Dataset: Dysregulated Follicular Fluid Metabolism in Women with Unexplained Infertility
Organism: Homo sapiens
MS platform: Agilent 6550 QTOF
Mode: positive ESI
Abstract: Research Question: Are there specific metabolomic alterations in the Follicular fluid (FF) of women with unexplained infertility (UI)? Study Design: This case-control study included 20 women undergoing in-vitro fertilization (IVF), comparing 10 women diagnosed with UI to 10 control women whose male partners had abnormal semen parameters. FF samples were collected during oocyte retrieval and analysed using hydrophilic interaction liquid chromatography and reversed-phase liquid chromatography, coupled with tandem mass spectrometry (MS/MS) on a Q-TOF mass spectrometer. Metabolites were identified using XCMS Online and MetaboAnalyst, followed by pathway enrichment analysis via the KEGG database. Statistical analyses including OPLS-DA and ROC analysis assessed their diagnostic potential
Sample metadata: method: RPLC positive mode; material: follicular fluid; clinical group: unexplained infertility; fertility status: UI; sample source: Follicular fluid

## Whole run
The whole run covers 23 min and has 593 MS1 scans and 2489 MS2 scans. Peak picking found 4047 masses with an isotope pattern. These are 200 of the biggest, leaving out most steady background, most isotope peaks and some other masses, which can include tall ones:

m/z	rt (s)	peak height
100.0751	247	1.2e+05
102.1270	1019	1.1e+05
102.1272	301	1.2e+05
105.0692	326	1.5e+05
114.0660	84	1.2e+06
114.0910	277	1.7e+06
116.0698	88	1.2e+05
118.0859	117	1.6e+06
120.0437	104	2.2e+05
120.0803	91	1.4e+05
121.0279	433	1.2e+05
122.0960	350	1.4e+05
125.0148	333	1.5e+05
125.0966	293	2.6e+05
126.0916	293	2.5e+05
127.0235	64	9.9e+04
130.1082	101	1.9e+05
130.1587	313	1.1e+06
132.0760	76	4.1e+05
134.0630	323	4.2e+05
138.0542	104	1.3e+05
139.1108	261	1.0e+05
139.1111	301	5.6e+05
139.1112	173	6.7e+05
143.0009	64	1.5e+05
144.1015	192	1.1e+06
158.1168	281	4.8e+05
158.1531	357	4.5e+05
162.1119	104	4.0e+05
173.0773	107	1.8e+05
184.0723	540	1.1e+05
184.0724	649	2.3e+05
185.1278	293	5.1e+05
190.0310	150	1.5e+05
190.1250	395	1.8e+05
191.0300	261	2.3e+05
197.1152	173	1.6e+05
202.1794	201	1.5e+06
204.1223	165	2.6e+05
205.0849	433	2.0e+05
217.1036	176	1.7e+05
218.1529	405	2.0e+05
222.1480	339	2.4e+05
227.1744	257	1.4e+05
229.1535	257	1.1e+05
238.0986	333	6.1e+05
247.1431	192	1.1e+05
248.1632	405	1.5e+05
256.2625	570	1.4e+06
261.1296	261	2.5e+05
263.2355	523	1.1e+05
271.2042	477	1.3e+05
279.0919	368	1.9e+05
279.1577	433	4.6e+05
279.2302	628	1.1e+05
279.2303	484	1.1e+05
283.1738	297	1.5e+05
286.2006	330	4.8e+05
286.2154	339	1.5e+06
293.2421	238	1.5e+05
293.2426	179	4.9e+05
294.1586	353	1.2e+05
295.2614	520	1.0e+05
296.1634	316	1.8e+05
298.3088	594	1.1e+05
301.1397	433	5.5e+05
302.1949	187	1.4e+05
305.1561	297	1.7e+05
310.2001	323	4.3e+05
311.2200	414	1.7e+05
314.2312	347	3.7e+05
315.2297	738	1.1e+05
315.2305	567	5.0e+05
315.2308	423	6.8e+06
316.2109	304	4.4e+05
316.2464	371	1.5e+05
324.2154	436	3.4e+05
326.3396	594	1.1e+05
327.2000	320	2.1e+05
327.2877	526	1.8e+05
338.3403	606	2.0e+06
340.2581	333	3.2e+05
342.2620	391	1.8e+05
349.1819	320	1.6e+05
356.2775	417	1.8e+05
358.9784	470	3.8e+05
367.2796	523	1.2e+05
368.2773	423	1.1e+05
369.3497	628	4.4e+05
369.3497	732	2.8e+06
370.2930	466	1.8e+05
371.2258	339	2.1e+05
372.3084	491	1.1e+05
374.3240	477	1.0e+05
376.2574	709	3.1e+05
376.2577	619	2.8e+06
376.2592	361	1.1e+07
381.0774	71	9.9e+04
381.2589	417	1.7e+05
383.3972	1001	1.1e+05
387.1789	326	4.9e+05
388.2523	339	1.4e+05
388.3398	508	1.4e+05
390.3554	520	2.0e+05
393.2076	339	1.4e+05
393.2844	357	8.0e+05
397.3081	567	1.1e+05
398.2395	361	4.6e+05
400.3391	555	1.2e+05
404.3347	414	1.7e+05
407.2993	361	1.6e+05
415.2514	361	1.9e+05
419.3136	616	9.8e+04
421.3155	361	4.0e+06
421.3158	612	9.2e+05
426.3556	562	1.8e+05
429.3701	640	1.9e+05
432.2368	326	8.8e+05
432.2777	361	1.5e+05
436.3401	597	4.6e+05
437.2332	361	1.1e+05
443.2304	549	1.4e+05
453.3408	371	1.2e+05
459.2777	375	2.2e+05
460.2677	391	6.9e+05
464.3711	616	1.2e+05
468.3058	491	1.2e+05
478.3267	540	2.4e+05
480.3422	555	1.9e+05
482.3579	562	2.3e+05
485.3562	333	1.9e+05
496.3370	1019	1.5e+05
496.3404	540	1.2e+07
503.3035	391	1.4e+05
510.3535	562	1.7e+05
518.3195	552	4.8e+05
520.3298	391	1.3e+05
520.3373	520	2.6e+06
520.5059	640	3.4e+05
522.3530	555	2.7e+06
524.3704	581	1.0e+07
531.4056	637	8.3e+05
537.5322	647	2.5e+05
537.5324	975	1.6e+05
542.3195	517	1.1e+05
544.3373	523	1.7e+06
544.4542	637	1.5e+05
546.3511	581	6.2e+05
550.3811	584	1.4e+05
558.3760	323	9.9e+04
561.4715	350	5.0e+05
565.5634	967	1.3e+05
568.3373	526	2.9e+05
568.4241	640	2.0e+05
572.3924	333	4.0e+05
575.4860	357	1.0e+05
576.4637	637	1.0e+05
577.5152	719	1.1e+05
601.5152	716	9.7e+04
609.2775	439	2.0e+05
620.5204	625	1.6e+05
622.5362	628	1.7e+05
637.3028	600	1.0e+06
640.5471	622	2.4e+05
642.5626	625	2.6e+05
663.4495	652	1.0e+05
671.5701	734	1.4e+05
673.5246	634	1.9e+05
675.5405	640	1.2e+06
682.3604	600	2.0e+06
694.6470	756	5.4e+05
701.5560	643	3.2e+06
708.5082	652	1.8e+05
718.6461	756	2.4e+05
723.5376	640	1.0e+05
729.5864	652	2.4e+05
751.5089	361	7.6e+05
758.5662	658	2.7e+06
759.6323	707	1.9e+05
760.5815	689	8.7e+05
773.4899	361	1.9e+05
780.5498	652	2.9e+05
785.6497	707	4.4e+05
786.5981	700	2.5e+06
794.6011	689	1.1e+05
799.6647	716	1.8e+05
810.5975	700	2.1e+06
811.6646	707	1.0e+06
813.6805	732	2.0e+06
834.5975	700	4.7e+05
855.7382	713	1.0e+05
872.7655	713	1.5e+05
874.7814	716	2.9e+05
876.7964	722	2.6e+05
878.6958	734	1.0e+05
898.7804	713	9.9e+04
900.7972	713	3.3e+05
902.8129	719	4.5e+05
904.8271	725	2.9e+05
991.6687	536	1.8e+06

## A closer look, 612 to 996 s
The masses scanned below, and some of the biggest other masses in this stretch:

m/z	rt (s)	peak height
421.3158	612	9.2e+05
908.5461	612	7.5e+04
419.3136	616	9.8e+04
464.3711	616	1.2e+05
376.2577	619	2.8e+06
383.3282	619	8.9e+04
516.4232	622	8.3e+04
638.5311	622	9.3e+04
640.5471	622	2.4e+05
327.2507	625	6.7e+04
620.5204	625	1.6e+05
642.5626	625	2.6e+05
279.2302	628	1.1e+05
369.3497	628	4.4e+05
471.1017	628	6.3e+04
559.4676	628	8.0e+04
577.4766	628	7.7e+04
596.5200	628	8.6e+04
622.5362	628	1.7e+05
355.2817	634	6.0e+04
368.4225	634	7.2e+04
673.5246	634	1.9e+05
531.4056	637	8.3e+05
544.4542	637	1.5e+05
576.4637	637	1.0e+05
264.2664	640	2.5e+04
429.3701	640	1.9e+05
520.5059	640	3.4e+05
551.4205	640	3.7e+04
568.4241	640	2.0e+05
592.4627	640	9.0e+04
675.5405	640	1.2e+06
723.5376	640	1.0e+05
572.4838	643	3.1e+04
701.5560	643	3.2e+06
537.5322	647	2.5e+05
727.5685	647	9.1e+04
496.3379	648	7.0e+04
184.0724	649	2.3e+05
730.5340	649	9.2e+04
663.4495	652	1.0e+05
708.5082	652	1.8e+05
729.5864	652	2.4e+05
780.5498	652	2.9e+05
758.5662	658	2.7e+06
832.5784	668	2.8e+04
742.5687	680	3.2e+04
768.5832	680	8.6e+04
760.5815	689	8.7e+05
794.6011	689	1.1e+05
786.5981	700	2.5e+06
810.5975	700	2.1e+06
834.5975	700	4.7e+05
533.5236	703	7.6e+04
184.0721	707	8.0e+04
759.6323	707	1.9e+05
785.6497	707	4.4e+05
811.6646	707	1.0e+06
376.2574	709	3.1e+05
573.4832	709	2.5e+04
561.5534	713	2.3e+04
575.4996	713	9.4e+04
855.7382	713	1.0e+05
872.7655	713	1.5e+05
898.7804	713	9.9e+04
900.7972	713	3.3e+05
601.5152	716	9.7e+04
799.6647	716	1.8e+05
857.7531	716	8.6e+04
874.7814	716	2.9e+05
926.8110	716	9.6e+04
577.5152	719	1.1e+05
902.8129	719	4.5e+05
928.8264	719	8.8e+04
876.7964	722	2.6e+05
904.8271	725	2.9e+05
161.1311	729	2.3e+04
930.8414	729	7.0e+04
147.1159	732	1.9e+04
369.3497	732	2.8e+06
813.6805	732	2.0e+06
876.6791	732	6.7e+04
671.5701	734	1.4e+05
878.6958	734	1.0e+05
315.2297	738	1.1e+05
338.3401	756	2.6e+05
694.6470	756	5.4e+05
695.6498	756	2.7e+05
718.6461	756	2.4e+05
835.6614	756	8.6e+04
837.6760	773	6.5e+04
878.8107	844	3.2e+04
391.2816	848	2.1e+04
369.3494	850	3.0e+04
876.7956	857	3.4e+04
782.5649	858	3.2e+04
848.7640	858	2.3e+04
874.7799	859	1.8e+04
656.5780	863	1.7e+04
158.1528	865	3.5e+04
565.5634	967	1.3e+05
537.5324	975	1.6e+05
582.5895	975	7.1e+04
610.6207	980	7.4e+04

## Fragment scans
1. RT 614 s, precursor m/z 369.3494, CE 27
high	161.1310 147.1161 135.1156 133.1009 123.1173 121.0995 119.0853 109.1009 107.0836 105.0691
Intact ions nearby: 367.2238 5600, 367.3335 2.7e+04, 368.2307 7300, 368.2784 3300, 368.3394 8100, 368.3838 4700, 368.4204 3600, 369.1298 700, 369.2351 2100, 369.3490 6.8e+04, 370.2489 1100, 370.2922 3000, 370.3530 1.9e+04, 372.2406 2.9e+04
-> The ion is C27H45+.
Fragment ions:
  m/z 105.0691 C8H9+
  m/z 109.1009 C8H13+
  m/z 119.0853 C9H11+
  m/z 121.0995 C9H13+
  m/z 133.1009 C10H13+
  m/z 135.1156 C10H15+
  m/z 147.1161 C11H15+
  m/z 161.1310 C12H17+

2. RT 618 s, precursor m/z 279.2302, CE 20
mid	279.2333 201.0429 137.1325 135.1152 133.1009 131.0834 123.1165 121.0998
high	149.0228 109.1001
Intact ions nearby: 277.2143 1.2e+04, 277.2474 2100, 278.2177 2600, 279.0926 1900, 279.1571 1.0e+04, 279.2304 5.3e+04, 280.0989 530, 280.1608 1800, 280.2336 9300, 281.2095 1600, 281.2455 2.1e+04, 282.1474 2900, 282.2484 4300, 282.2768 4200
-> The ion is C18H31O2+.
Fragment ions:
  m/z 109.1001 C8H13+ (loss of C10H18O2)
  m/z 121.0998 C9H13+ (loss of C9H18O2)
  m/z 123.1165 C9H15+ (loss of C9H16O2)
  m/z 133.1009 C10H13+ (loss of C8H18O2)
  m/z 135.1152 C10H15+ (loss of C8H16O2)
  m/z 137.1325 C10H17+ (loss of C8H14O2)
  m/z 279.2333 C18H31O2+ (precursor)

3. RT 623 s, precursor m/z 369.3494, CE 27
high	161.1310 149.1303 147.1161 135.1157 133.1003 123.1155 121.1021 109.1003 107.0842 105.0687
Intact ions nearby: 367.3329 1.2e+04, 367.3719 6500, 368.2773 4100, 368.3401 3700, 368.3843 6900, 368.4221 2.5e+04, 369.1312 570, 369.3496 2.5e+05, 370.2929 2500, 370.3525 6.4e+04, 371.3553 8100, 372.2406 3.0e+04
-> The ion is C27H45+.
Fragment ions:
  m/z 105.0687 C8H9+
  m/z 107.0842 C8H11+
  m/z 109.1003 C8H13+
  m/z 123.1155 C9H15+
  m/z 133.1003 C10H13+
  m/z 135.1157 C10H15+
  m/z 147.1161 C11H15+
  m/z 161.1310 C12H17+

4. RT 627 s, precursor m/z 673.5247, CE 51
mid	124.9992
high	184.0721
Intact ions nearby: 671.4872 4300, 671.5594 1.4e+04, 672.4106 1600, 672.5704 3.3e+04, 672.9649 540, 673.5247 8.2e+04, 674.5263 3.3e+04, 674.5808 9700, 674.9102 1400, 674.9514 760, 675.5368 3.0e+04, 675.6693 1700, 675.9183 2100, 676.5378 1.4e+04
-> Fragments are those of a sphingomyelin. Mass fits SM 32:2;O2, C37H73N2O6P, as [M+H]+.
Fragment ions:
  m/z 124.9992 C2H6O4P+
  m/z 184.0721 C5H15NO4P+

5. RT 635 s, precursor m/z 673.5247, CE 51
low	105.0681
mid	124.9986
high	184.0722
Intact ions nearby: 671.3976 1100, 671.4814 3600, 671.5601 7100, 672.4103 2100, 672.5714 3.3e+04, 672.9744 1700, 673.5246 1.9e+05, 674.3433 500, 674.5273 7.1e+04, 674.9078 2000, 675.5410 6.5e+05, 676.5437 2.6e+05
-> SM 32:2;O2, C37H73N2O6P, [M+H]+; sphingomyelin by its class-specific fragments. Sum composition; the individual chains are not resolved.
Fragment ions:
  m/z 124.9986 C2H6O4P+
  m/z 184.0722 C5H15NO4P+

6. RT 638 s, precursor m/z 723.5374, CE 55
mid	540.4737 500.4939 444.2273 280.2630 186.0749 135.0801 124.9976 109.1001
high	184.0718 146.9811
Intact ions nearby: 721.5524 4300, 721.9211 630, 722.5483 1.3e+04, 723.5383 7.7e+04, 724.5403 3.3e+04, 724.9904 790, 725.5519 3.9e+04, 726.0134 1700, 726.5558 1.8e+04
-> The ion is C39H77N2NaO6P+. Class: Sphingolipids. This ion alone may not settle the call.
Fragment ions:
  m/z 109.1001 C8H13+
  m/z 124.9976 C4HN2O3+
  m/z 135.0801 C9H11O+
  m/z 146.9811 C2H5NaO4P+
  m/z 280.2630 C18H34NO+

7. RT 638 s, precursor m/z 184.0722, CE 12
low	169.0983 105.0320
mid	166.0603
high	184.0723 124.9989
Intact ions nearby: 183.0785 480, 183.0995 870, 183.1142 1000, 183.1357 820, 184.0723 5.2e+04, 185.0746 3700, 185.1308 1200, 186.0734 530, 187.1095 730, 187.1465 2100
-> The ion is C5H15NO4P+. This scan alone may not settle the call.
Fragment ions:
  m/z 124.9989 C2H6O4P+ (loss of C3H9N)
  m/z 184.0723 C5H15NO4P+ (precursor)

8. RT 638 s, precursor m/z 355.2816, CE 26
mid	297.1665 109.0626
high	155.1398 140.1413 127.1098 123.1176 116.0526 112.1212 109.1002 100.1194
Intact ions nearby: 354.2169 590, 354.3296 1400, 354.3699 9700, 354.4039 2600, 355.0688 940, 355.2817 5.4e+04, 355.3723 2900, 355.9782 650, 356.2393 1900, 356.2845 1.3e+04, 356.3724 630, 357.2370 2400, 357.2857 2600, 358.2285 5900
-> Tentative composition C21H39O4+. Much of the strong signal is not assigned to this ion.

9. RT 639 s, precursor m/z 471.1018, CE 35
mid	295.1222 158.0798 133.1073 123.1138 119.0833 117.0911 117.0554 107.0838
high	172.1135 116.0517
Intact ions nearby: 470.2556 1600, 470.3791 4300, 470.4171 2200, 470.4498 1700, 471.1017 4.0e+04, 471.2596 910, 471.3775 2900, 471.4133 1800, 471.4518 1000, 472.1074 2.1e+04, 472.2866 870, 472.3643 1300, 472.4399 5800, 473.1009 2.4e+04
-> Fragments with one fitting formula: 117.0911 C6H13O2+.

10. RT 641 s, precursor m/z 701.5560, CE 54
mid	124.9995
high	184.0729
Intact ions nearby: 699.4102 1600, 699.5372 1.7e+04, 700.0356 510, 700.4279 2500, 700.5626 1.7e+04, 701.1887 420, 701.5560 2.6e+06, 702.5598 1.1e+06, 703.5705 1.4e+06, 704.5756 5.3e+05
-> Fragments are those of a sphingomyelin. Mass fits SM 34:2;O2, C39H77N2O6P, as [M+H]+. Sum composition; the individual chains are not resolved.
Fragment ions:
  m/z 124.9995 C2H6O4P+
  m/z 184.0729 C5H15NO4P+

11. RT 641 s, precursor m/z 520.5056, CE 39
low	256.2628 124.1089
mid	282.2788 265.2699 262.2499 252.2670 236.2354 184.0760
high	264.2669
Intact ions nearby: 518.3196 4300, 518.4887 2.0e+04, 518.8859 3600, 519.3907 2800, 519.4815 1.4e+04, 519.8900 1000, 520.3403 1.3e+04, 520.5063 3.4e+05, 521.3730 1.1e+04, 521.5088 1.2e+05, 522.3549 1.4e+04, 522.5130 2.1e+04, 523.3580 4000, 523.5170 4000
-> Lipid: Cer 18:1;O2/16:0 (C34H67NO3, [M+H-H2O]+).
Fragment ions:
  m/z 236.2354 C16H30N+
  m/z 252.2670 C17H34N+
  m/z 256.2628 C16H34NO+
  m/z 264.2669 C18H34N+
  m/z 282.2788 C18H36NO+

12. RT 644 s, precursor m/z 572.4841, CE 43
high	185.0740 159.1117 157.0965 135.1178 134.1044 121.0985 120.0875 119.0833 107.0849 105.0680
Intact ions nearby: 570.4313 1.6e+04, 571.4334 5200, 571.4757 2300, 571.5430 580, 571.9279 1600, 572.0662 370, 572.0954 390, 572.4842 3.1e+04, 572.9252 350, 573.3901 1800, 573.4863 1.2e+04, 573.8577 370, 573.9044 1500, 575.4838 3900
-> Fragments with one fitting formula: 159.1117 C7H15N2O2+, 157.0965 C7H13N2O2+, 107.0849 C8H11+.

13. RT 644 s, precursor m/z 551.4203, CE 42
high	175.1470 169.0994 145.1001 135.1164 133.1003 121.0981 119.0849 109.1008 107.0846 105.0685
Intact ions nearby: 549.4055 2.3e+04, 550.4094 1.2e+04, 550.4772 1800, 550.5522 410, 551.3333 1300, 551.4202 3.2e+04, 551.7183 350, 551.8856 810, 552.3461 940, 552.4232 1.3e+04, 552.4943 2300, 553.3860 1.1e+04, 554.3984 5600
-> Fragments with one fitting formula: 169.0994 C13H13+, 145.1001 C11H13+, 135.1164 C10H15+, 133.1003 C10H13+, 119.0849 C9H11+, 109.1008 C8H13+, 107.0846 C8H11+, 105.0685 C8H9+.

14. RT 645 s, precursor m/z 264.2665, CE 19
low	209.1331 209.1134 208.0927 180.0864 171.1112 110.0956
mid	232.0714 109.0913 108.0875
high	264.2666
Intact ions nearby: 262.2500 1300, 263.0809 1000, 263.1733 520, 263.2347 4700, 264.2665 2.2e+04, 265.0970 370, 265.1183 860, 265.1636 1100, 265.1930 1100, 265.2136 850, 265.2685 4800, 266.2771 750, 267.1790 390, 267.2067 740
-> Elutes with scan 11, whose fragments include this mass, so it may be a piece formed before the scan. From this scan alone: Fragments with one fitting formula: 110.0956 C7H12N+.

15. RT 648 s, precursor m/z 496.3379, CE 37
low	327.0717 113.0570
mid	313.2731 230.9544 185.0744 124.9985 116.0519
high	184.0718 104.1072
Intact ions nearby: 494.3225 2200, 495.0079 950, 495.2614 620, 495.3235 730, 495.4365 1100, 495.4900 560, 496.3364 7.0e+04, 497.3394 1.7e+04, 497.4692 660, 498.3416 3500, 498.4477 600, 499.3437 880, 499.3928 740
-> [M+H]+ of LPC 16:0, C24H50NO7P (rule-based lipid annotation).
Fragment ions:
  m/z 104.1072 C5H14NO+
  m/z 124.9985 C2H6O4P+
  m/z 184.0718 C5H15NO4P+
  m/z 313.2731 C19H37O3+ (loss of C5H14NO4P)

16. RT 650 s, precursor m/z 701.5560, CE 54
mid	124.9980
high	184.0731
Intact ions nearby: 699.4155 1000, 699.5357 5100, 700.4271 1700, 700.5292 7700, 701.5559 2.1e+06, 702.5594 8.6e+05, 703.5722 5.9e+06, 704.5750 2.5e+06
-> [M+H]+ of SM 34:2;O2, C39H77N2O6P (rule-based lipid annotation).
Fragment ions:
  m/z 124.9980 C4HN2O3+
  m/z 184.0731 C5H15NO4P+

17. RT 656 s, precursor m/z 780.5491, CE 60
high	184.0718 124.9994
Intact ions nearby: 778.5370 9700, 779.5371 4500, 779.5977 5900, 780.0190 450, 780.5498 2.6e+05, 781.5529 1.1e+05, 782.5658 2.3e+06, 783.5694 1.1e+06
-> The ion is C42H80NNaO8P+. This ion alone may not settle the call.

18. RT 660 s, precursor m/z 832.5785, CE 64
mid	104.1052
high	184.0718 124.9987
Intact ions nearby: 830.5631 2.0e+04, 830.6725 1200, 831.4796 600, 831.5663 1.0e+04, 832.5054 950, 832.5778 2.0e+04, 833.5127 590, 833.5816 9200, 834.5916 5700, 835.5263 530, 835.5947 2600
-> Likely formula C48H82NO8P ([M+H]+, ion C48H83NO8P+). Class: Glycerophospholipids. This scan alone may not settle the call.
Fragment ions:
  m/z 124.9987 C2H6O4P+
  m/z 184.0718 C5H15NO4P+

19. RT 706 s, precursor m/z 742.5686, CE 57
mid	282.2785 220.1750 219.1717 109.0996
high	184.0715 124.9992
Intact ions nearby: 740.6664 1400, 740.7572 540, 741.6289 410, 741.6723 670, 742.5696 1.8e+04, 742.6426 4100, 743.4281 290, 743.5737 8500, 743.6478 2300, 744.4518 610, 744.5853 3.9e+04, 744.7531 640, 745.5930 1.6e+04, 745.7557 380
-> Lipid: PC O-34:3 (C42H80NO7P, [M+H]+).
Fragment ions:
  m/z 109.0996 C8H13+
  m/z 124.9992 C2H6O4P+
  m/z 184.0715 C5H15NO4P+
  m/z 282.2785 C18H36NO+

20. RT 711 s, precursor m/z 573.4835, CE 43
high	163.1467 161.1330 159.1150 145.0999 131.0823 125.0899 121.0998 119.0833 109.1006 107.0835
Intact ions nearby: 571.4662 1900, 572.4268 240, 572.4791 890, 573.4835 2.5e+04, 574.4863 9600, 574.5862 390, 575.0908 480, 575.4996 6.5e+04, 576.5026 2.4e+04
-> Fragments with one fitting formula: 163.1467 C12H19+, 145.0999 C11H13+, 121.0998 C9H13+, 109.1006 C8H13+.

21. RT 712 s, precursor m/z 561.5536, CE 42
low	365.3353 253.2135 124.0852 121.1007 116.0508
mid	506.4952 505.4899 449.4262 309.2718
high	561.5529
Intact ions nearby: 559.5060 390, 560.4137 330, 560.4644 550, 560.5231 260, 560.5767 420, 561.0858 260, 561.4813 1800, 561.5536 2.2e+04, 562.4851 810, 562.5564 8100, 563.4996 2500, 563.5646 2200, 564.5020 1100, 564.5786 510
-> Losses from the precursor: C4H8 to 505.4899. Fragments with one fitting formula: 121.1007 C9H13+.

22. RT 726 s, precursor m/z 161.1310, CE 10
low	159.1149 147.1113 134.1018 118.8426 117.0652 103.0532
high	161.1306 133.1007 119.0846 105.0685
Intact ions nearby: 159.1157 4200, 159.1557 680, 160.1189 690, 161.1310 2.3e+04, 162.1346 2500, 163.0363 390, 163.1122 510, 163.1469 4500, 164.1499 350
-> The ion is C12H17+.
Chance of each structure for C12H18O [M+H-H2O]+:
  1-ethenyl-2-methyl-5-prop-1-en-2-ylcyclohex-2-en-1-ol, C=CC1(O)CC(C(=C)C)CC=C1C 0.13
  CC1(C)C2CC=C(C3(O)CC3)C1C2 0.07
  3-(6,6-dimethyl-2-bicyclo[3.1.1]hept-2-enyl)prop-2-en-1-ol, CC1(C)C2CC=C(C=CCO)C1C2 0.04
  4,7-dimethyl-2,3,4,4a,5,6-hexahydronaphthalen-2-ol, CC1=CC2=CC(O)CC(C)C2CC1 0.03
  other 0.73
Fragment ions:
  m/z 103.0532 C8H7+ (loss of C4H10)
  m/z 105.0685 C8H9+ (loss of C4H8)
  m/z 119.0846 C9H11+ (loss of C3H6)
  m/z 133.1007 C10H13+ (loss of C2H4)
  m/z 161.1306 C12H17+ (precursor)

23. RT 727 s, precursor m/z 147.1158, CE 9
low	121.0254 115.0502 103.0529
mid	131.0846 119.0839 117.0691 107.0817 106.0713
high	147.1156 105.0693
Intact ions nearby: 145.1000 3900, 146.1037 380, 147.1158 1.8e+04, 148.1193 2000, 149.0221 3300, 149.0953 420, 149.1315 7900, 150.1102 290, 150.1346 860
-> The ion is C11H15+. Possibly formed in the source.
Fragment ions:
  m/z 103.0529 C8H7+ (loss of C3H8)
  m/z 105.0693 C8H9+ (loss of C3H6)
  m/z 117.0691 C9H9+ (loss of C2H6)
  m/z 119.0839 C9H11+ (loss of C2H4)
  m/z 131.0846 C10H11+ (loss of CH4)
  m/z 147.1156 C11H15+ (precursor)

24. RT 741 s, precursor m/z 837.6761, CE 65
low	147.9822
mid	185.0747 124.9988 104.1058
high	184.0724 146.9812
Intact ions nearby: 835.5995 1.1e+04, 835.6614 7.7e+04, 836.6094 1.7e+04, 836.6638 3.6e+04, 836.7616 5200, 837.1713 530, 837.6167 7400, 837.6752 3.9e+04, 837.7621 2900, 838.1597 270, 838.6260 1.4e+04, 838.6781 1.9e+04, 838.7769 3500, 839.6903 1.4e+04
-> The ion is C47H95N2NaO6P+. This ion alone may not settle the call.
Fragment ions:
  m/z 104.1058 C5H14NO+
  m/z 146.9812 C2H5NaO4P+

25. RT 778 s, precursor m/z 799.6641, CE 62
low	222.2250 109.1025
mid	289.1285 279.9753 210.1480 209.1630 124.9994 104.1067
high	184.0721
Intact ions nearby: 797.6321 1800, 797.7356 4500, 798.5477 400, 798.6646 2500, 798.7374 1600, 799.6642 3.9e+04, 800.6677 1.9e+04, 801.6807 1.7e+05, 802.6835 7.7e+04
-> Lipid SM 41:2;O2 (C46H91N2O6P, [M+H]+); chains and positions are not fixed.
Fragment ions:
  m/z 104.1067 C5H14NO+
  m/z 124.9994 C2H6O4P+
  m/z 184.0721 C5H15NO4P+
  m/z 209.1630 C12H21N2O+
  m/z 210.1480 C12H20NO2+
  m/z 289.1285 C12H22N2O4P+

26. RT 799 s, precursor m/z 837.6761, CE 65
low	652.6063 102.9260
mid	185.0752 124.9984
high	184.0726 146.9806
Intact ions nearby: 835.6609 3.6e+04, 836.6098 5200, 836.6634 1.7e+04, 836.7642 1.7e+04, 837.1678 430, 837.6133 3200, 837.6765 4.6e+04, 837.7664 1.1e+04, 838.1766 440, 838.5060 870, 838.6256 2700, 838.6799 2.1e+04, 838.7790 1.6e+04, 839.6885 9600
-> The ion is C47H95N2NaO6P+. This ion alone may not settle the call.
Fragment ions:
  m/z 146.9806 C2H5NaO4P+

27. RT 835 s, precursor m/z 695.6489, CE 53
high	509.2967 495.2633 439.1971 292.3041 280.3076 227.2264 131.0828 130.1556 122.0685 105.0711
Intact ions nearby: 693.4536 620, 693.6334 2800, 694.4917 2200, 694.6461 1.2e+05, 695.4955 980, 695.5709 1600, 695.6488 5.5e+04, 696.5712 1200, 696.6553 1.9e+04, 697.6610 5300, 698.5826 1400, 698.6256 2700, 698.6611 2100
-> Tentative composition C47H84NO2+. What was isolated is the M+1 isotope of that ion.

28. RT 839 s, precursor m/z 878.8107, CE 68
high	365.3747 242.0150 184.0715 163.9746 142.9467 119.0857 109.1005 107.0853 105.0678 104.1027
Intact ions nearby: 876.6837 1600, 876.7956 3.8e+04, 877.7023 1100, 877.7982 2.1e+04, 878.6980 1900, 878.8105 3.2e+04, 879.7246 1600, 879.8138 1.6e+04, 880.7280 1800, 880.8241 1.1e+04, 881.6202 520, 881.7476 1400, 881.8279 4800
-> Fragments with one fitting formula: 109.1005 C8H13+, 107.0853 C8H11+.

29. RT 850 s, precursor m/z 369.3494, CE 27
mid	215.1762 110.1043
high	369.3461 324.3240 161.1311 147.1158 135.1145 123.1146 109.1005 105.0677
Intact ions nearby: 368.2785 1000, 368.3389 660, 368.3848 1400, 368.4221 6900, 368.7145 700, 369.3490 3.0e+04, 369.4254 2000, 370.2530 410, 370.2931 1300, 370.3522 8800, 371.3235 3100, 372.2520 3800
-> The ion is C27H45+. This scan alone may not settle the call.

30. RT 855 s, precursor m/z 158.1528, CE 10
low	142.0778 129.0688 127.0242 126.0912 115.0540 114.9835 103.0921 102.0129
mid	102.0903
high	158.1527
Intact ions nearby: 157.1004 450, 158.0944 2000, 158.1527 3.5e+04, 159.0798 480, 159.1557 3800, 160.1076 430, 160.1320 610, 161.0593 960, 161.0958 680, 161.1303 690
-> Tentative composition C9H20NO+. This scan alone may not settle the call.
Fragment ions:
  m/z 102.0903 C5H12NO+ (loss of C4H8)
  m/z 158.1527 C9H20NO+ (precursor)

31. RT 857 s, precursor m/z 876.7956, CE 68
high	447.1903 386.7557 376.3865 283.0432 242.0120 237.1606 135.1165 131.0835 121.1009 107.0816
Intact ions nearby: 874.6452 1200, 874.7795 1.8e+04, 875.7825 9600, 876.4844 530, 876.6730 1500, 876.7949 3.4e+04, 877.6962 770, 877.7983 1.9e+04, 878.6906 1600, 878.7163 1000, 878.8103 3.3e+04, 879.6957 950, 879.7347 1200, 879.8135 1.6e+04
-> Tentative composition C55H106NO6+. This scan alone may not settle the call. Much of the strong signal is not assigned to this ion.

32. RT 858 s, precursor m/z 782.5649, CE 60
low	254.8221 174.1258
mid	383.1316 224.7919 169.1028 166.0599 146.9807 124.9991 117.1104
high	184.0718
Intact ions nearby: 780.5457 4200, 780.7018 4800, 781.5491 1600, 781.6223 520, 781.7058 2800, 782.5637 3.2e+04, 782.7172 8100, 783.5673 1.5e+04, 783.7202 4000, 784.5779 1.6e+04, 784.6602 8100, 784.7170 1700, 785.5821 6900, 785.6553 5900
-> Probably PC 36:4, C44H80NO8P, as [M+H]+.
Fragment ions:
  m/z 124.9991 C2H6O4P+
  m/z 174.1258 C12H16N+
  m/z 184.0718 C5H15NO4P+

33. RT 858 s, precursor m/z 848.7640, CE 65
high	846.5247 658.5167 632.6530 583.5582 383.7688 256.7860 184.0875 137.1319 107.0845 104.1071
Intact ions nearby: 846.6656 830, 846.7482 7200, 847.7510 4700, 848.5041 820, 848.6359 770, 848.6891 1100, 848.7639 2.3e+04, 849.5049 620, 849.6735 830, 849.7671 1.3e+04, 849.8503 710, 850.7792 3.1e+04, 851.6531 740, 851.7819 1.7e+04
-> Tentative composition C53H102NO6+.

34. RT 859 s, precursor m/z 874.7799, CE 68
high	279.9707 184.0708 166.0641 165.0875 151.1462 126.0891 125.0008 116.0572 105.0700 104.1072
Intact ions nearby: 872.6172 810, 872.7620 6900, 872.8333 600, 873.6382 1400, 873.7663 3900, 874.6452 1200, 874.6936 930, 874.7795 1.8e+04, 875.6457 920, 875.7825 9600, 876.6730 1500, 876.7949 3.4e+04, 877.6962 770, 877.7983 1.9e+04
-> Fragments with one fitting formula: 105.0700 C8H9+, 104.1072 C5H14NO+.

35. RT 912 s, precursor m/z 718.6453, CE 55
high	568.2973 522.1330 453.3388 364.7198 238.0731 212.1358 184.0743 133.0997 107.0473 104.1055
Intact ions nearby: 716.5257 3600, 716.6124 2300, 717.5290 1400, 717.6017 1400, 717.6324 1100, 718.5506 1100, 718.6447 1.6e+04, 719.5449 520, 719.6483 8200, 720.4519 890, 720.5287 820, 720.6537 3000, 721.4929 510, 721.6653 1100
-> Fragments with one fitting formula: 133.0997 C10H13+.

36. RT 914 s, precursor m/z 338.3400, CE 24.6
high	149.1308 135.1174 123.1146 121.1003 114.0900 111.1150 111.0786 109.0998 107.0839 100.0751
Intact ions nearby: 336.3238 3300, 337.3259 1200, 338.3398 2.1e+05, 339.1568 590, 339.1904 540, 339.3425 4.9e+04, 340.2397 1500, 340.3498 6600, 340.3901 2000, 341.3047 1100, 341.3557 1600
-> Likely formula C22H43NO ([M+H]+, ion C22H44NO+). Class: Fatty Acyls. This scan alone may not settle the call.
Fragment ions:
  m/z 100.0751 C5H10NO+
  m/z 107.0839 C8H11+
  m/z 109.0998 C8H13+
  m/z 114.0900 C6H12NO+
  m/z 121.1003 C9H13+
  m/z 149.1308 C11H17+

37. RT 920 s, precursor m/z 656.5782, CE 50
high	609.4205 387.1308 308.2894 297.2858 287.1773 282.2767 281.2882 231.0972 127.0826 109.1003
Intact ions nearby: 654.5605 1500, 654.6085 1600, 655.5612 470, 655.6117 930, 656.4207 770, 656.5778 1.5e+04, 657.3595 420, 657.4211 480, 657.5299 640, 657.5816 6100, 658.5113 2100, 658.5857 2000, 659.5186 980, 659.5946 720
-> Tentative composition C39H78NO6+. Much of the strong signal is not assigned to this ion.

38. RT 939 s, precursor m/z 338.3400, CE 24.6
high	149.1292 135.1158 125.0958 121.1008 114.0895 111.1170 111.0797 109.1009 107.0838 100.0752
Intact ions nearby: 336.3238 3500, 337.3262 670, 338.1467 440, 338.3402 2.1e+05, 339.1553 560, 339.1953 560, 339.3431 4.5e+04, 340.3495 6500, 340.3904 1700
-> Likely formula C22H43NO ([M+H]+, ion C22H44NO+). This scan alone may not settle the call.
Fragment ions:
  m/z 100.0752 C5H10NO+
  m/z 109.1009 C8H13+
  m/z 111.0797 C7H11O+
  m/z 111.1170 C8H15+
  m/z 121.1008 C9H13+
  m/z 125.0958 C8H13O+
  m/z 135.1158 C10H15+

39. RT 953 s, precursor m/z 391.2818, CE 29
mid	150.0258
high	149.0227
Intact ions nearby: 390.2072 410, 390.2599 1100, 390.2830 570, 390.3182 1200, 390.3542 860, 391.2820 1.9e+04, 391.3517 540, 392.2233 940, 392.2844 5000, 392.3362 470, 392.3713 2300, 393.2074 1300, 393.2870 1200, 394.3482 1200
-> [M+H]+ of C24H38O4; a weak lead is Diisooctyl phthalate, CC(C)CCCCCOC(=O)c1ccccc1C(=O)OCCCCCC(C)C or something close to it.
Fragment ions:
  m/z 149.0227 C8H5O3+

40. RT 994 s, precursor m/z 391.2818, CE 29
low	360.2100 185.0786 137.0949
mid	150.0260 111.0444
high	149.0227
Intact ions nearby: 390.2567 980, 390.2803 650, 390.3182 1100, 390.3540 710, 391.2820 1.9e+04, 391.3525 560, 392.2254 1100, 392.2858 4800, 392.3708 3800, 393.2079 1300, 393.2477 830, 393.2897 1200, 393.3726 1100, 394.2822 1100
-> The ion is C24H39O4+.
Chance of each structure for C24H38O4 [M+H]+:
  Dioctyl Phthalate, CCCCCCCCOC(=O)c1ccccc1C(=O)OCCCCCCCC 0.04
  Diisooctyl phthalate, CC(C)CCCCCOC(=O)c1ccccc1C(=O)OCCCCCC(C)C 0.04
  Di-n-2-propylpentylphthalate, CCCC(CCC)COC(=O)c1ccccc1C(=O)OCC(CCC)CCC 0.03
  other 0.89
Fragment ions:
  m/z 111.0444 C6H7O2+
  m/z 137.0949 C9H13O+
  m/z 149.0227 C8H5O3+

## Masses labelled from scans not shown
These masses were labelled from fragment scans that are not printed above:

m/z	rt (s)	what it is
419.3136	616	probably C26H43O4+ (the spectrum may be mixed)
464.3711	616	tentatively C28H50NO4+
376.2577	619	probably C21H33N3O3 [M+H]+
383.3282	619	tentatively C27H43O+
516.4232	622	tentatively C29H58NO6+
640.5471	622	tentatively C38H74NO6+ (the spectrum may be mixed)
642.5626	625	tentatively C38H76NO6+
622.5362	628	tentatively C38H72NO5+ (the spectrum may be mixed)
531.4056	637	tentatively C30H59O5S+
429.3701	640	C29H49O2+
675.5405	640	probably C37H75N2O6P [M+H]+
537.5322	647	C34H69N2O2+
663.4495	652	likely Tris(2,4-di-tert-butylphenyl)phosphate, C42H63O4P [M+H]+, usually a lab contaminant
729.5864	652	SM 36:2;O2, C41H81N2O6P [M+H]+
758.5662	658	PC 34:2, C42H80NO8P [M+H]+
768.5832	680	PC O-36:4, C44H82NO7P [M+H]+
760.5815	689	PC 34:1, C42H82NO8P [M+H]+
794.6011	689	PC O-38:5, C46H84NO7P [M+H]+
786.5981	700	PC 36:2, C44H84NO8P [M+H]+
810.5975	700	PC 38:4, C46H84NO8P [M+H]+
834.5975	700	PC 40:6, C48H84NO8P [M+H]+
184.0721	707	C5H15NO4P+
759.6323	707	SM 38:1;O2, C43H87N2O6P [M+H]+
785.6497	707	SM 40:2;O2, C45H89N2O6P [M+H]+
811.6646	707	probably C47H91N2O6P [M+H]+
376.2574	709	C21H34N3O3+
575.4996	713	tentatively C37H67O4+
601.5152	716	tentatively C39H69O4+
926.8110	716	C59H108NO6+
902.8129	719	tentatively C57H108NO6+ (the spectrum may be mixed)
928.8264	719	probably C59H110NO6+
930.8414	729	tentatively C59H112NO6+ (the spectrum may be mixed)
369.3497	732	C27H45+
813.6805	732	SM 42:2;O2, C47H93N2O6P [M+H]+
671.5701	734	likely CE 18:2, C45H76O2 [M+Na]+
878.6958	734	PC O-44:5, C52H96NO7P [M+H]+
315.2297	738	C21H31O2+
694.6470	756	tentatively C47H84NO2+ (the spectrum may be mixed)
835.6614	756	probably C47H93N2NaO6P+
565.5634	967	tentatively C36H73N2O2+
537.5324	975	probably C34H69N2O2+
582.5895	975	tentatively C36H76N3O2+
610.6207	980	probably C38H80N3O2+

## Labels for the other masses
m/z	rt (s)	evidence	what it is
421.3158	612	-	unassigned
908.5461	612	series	likely a PEG-type polymer or detergent, one of a series 44.026 Da apart in neutral mass
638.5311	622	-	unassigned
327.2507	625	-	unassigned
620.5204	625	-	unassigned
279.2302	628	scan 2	C18H31O2+
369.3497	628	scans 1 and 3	C27H45+
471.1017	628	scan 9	unassigned
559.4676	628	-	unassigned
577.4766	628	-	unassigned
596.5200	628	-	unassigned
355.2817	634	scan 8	tentatively C21H39O4+ (the spectrum may be mixed)
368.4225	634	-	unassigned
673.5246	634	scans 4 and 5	SM 32:2;O2, C37H73N2O6P [M+H]+
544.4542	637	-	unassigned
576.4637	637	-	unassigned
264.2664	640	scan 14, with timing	probably an in-source fragment of the molecule that gives 520.5059 (Cer 18:1;O2/16:0)
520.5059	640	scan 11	Cer 18:1;O2/16:0, C34H67NO3 [M+H-H2O]+
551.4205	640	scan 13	unassigned
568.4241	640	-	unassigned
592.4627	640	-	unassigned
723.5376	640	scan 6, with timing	probably [M+Na]+ of the molecule that gives 701.5560 (SM 34:2;O2)
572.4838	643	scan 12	unassigned
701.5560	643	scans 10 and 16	SM 34:2;O2, C39H77N2O6P [M+H]+
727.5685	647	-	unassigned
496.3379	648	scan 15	LPC 16:0, C24H50NO7P [M+H]+
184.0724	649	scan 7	probably C5H15NO4P+
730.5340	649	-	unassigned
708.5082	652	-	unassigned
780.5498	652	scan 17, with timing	probably [M+Na]+ of the molecule that gives 758.5662 (PC 34:2)
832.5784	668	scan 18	probably C48H82NO8P [M+H]+
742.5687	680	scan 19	PC O-34:3, C42H80NO7P [M+H]+
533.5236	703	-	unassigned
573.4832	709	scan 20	unassigned
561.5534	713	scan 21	unassigned
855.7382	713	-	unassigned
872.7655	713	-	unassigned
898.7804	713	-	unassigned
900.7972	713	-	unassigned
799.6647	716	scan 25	SM 41:2;O2, C46H91N2O6P [M+H]+
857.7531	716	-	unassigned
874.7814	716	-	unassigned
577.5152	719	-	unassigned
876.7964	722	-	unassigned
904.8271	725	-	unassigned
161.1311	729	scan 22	C12H17+
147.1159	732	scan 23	probably C11H15+
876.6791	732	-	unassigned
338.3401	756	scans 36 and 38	probably C22H43NO [M+H]+
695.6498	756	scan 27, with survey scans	probably an isotope peak of 694.6470
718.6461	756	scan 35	unassigned
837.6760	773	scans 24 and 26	probably C47H95N2NaO6P+
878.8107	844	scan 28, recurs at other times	unassigned (perhaps background, or a peak's tail)
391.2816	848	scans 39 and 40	tentatively Diisooctyl phthalate or an isomer, C24H38O4 [M+H]+, usually a lab contaminant
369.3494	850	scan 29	probably C27H45+
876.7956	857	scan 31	tentatively C55H106NO6+ (the spectrum may be mixed)
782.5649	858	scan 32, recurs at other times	likely PC 36:4, C44H80NO8P [M+H]+ (perhaps background, or a peak's tail)
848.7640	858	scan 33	tentatively C53H102NO6+
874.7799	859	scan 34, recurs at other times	unassigned (perhaps background, or a peak's tail)
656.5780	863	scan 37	tentatively C39H78NO6+ (the spectrum may be mixed)
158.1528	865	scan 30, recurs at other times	tentatively C9H20NO+ (perhaps background, or a peak's tail)

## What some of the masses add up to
- At 640 s, 2 masses probably come from one molecule, Cer 18:1;O2/16:0 (C34H67NO3): 520.5059 [M+H-H2O]+ and 264.2664 fragment.
- At 643 s, 2 masses probably come from one molecule, SM 34:2;O2 (C39H77N2O6P): 701.5560 [M+H]+ and 723.5376 [M+Na]+.
- At 658 s, 2 masses probably come from one molecule, PC 34:2 (C42H80NO8P): 758.5662 [M+H]+ and 780.5498 [M+Na]+.